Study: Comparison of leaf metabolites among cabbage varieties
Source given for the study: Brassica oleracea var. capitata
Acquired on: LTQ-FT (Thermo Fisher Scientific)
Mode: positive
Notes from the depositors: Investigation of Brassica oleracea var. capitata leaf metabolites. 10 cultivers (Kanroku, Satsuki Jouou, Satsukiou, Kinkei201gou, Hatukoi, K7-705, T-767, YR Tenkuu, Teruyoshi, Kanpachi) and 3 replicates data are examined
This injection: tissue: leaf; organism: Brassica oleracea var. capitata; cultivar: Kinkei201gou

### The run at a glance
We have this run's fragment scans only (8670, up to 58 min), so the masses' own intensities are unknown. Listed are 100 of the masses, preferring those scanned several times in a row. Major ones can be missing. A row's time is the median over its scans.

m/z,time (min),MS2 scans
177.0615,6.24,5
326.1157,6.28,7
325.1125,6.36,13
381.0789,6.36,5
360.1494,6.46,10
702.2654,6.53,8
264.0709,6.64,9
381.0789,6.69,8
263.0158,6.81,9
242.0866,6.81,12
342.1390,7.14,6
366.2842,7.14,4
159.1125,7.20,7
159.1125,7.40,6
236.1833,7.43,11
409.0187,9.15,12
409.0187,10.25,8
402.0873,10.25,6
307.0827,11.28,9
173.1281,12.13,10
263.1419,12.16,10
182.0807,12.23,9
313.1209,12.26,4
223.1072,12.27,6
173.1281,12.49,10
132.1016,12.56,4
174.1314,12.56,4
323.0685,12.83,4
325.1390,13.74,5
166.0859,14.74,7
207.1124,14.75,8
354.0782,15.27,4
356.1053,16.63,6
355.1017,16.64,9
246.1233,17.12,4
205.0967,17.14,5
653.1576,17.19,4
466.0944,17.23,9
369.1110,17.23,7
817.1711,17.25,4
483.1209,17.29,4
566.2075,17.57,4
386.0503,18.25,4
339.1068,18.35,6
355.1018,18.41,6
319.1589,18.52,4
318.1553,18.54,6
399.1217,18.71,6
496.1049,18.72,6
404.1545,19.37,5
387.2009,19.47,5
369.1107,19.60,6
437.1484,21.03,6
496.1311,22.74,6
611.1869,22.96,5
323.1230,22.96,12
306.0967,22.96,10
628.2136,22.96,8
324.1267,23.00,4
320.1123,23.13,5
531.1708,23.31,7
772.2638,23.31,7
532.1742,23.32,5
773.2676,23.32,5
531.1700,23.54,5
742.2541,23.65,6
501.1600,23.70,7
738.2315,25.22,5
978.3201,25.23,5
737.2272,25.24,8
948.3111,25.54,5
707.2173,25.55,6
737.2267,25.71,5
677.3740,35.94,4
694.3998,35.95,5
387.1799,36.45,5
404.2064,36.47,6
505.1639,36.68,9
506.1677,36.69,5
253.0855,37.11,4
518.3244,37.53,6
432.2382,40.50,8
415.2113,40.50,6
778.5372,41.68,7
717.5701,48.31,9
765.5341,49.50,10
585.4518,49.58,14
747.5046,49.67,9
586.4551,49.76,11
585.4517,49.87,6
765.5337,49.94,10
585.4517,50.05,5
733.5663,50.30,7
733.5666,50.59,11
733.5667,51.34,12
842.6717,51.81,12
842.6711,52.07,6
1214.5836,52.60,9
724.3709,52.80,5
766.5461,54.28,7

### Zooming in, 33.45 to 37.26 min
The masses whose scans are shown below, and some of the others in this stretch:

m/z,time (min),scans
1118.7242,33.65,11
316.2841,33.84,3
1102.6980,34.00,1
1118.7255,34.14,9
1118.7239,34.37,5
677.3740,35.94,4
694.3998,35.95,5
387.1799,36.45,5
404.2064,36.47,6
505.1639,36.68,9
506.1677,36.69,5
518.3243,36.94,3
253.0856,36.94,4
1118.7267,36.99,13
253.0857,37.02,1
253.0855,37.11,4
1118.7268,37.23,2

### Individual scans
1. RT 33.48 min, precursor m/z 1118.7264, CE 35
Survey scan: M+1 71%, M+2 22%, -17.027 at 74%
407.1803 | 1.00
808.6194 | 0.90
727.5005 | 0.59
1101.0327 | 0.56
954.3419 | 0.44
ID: Best ion formula, uncertain: C60H96N9O11+. This ion alone may not settle the call.

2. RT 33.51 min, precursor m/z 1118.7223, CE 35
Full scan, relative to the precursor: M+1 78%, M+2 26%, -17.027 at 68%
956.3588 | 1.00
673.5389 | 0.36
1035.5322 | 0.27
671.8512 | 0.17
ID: Best ion formula, uncertain: C60H96N9O11+. This ion alone may not settle the call. Some main peaks are unassigned, so the spectrum may be mixed.

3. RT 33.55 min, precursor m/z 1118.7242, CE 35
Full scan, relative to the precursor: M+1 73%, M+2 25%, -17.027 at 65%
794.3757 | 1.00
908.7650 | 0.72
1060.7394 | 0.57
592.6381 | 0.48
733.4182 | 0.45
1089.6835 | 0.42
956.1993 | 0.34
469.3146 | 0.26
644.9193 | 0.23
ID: Best ion formula, uncertain: C60H96N9O11+. This ion alone may not settle the call.
Peak assignments:
  908.7650: C56H94N9O+

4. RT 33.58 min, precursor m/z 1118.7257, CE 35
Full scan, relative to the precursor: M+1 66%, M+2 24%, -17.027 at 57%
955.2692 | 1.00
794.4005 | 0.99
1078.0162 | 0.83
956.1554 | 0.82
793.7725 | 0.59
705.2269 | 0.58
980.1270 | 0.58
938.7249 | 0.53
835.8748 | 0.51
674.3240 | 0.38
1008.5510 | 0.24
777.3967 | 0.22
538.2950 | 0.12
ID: Best ion formula, uncertain: C60H96N9O11+. This ion alone may not settle the call. Some main peaks are unassigned, so the spectrum may be mixed.

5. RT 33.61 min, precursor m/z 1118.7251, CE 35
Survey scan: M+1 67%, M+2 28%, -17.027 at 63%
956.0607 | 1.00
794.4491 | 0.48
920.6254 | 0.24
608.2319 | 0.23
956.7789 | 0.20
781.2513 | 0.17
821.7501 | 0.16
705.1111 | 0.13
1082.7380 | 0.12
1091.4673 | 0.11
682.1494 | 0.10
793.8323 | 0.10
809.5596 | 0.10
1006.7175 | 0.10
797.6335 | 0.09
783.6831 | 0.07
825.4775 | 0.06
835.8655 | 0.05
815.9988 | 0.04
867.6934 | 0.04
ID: Best ion formula, uncertain: C60H96N9O11+. This ion alone may not settle the call. Some main peaks are unassigned, so the spectrum may be mixed.

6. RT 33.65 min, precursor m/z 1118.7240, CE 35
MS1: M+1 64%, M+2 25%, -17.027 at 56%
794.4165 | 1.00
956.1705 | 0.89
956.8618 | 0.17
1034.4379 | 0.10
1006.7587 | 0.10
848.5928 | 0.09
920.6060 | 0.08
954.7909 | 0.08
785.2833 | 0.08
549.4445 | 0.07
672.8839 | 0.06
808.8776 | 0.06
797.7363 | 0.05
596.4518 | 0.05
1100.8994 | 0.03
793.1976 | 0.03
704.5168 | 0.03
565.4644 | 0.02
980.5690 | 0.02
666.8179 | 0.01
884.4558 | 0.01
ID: Best ion formula, uncertain: C60H96N9O11+. This ion alone may not settle the call. Some main peaks are unassigned, so the spectrum may be mixed.

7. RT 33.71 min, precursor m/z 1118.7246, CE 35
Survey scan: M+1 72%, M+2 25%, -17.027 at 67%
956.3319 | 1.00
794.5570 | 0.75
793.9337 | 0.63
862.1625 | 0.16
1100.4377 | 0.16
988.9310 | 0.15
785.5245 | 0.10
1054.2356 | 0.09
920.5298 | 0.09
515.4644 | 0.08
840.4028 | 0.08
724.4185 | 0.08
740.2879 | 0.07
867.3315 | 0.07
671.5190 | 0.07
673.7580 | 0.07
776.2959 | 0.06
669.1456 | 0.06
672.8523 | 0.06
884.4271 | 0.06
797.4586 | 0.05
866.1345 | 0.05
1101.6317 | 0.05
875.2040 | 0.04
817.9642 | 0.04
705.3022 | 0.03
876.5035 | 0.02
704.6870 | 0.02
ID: Best ion formula, uncertain: C60H96N9O11+. This ion alone may not settle the call. Some main peaks are unassigned, so the spectrum may be mixed.

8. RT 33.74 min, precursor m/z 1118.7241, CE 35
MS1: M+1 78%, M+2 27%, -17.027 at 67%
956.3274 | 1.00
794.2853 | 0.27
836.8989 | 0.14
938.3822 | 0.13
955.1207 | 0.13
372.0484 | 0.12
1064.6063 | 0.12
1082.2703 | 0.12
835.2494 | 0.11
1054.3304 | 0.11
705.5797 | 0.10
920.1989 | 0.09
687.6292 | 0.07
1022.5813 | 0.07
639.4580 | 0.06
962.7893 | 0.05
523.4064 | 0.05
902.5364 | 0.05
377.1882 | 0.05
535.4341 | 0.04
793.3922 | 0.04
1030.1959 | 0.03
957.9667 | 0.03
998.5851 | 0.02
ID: Best ion formula, uncertain: C60H96N9O11+. This ion alone may not settle the call. Some main peaks are unassigned, so the spectrum may be mixed.

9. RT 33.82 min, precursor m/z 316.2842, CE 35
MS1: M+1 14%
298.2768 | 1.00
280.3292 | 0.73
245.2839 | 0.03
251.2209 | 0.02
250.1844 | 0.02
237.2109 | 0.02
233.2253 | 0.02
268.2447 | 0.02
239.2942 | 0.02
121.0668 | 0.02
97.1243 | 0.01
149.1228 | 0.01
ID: The ion is C18H38NO3+. A better scan would help confirm this.
Possible structures for C18H37NO3 [M+H]+ (probability):
  Prosopine, CC(O)CCCCCCCCCCC1CCC(O)C(CO)N1: 0.31
  something else: 0.69
Peak assignments:
  298.2768: C18H36NO2+ (H2O lost)

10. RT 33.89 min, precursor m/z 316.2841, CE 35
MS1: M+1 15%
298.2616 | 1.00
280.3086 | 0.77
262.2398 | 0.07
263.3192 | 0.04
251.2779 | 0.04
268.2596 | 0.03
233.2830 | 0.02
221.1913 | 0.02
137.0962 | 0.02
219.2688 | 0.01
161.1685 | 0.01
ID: Best ion formula, uncertain: C18H38NO3+. A better scan would help confirm this. Some main peaks are unassigned, so the spectrum may be mixed.

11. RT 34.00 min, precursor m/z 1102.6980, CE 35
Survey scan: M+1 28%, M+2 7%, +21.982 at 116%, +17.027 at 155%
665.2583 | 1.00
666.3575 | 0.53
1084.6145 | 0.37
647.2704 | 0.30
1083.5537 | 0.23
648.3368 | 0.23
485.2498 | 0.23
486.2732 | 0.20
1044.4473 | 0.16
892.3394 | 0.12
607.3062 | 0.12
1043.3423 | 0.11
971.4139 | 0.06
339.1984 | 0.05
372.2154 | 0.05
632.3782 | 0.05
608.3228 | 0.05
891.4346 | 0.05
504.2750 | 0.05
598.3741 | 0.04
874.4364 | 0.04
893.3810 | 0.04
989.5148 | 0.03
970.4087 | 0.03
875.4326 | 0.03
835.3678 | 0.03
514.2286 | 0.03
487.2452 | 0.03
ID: [M+H]+ of C60H92N8O11; a weak lead is Aureobasidin A, CCC(C)C1NC(=O)C2CCCN2C(=O)C(Cc2ccccc2)N(C)C(=O)C(Cc2ccccc2)NC(=O)C(C(C)C)N(C)C(=O)C(C(C)CC)OC(=O)C(C(C)(C)O)N(C)C(=O)C(CC(C)C)NC(=O)C(C(C)C)N(C)C1=O or something close to it. What was isolated is the M+1 isotope of that ion.

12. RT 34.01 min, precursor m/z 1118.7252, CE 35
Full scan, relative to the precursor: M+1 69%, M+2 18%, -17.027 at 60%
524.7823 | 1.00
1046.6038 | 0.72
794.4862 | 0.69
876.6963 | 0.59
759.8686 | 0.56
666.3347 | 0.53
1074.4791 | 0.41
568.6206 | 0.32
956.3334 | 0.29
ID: Best ion formula, uncertain: C60H96N9O11+. This ion alone may not settle the call. Some main peaks are unassigned, so the spectrum may be mixed.

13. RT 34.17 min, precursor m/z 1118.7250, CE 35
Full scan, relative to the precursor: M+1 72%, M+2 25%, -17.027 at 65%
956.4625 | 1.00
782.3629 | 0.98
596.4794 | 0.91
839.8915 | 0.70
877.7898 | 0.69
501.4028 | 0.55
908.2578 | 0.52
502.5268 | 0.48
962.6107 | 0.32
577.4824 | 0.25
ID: Best ion formula, uncertain: C60H96N9O11+. This ion alone may not settle the call. Some main peaks are unassigned, so the spectrum may be mixed.

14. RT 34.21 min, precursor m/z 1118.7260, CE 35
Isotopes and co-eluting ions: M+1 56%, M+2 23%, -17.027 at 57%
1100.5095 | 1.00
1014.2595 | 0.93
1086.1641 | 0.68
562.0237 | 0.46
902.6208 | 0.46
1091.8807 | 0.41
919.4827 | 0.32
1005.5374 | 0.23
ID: Best ion formula, uncertain: C60H96N9O11+. This ion alone may not settle the call. Some main peaks are unassigned, so the spectrum may be mixed.

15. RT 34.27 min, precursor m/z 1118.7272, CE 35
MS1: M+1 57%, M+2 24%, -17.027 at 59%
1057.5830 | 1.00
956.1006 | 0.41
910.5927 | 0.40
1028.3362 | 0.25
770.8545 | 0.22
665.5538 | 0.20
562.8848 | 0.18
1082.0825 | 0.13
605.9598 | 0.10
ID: Best ion formula, uncertain: C60H96N9O11+. This ion alone may not settle the call. Some main peaks are unassigned, so the spectrum may be mixed.

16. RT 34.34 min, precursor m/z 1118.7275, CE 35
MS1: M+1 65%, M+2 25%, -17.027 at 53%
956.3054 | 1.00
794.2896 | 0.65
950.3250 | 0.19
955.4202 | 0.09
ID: Best ion formula, uncertain: C60H96N9O11+. This ion alone may not settle the call. Some main peaks are unassigned, so the spectrum may be mixed.

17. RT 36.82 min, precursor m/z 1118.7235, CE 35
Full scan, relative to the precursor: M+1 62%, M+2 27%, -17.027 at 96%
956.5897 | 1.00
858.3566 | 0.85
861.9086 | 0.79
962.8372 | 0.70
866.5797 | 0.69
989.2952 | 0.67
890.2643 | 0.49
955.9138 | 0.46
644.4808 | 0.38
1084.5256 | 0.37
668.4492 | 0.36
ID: Best ion formula, uncertain: C60H96N9O11+. This ion alone may not settle the call. Some main peaks are unassigned, so the spectrum may be mixed.

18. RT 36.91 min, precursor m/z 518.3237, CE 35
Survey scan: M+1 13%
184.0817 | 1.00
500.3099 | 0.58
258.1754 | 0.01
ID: Best ion formula, uncertain: C26H49NO7P+. A better scan would help confirm this.

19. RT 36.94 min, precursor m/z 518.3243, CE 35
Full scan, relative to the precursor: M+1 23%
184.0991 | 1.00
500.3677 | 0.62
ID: Best ion formula, uncertain: C26H49NO7P+. A better scan would help confirm this. Some main peaks are unassigned, so the spectrum may be mixed.

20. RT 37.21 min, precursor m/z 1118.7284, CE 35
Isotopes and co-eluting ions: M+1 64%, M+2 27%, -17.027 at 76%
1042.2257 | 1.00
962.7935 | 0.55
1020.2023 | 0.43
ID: Best ion formula, uncertain: C60H96N9O11+. This ion alone may not settle the call. Some main peaks are unassigned, so the spectrum may be mixed.

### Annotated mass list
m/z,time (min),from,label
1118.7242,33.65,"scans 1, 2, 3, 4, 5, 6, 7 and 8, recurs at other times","tentatively C60H96N9O11+ (perhaps background, or a peak's tail)"
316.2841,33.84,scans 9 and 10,probably C18H38NO3+
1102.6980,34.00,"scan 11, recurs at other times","perhaps an isotope peak of C60H93N8O11+ (perhaps background, or a peak's tail)"
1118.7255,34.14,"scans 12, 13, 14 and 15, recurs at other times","tentatively C60H96N9O11+ (the spectrum may be mixed) (perhaps background, or a peak's tail)"
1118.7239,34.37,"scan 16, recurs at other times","tentatively C60H96N9O11+ (the spectrum may be mixed) (perhaps background, or a peak's tail)"
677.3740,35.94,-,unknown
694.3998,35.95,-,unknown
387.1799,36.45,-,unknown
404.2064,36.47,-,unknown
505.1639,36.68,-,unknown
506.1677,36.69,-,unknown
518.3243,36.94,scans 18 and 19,tentatively C26H49NO7P+
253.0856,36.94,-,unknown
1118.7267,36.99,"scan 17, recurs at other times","tentatively C60H96N9O11+ (the spectrum may be mixed) (perhaps background, or a peak's tail)"
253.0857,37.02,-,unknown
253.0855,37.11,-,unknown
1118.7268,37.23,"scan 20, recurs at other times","tentatively C60H96N9O11+ (the spectrum may be mixed) (perhaps background, or a peak's tail)"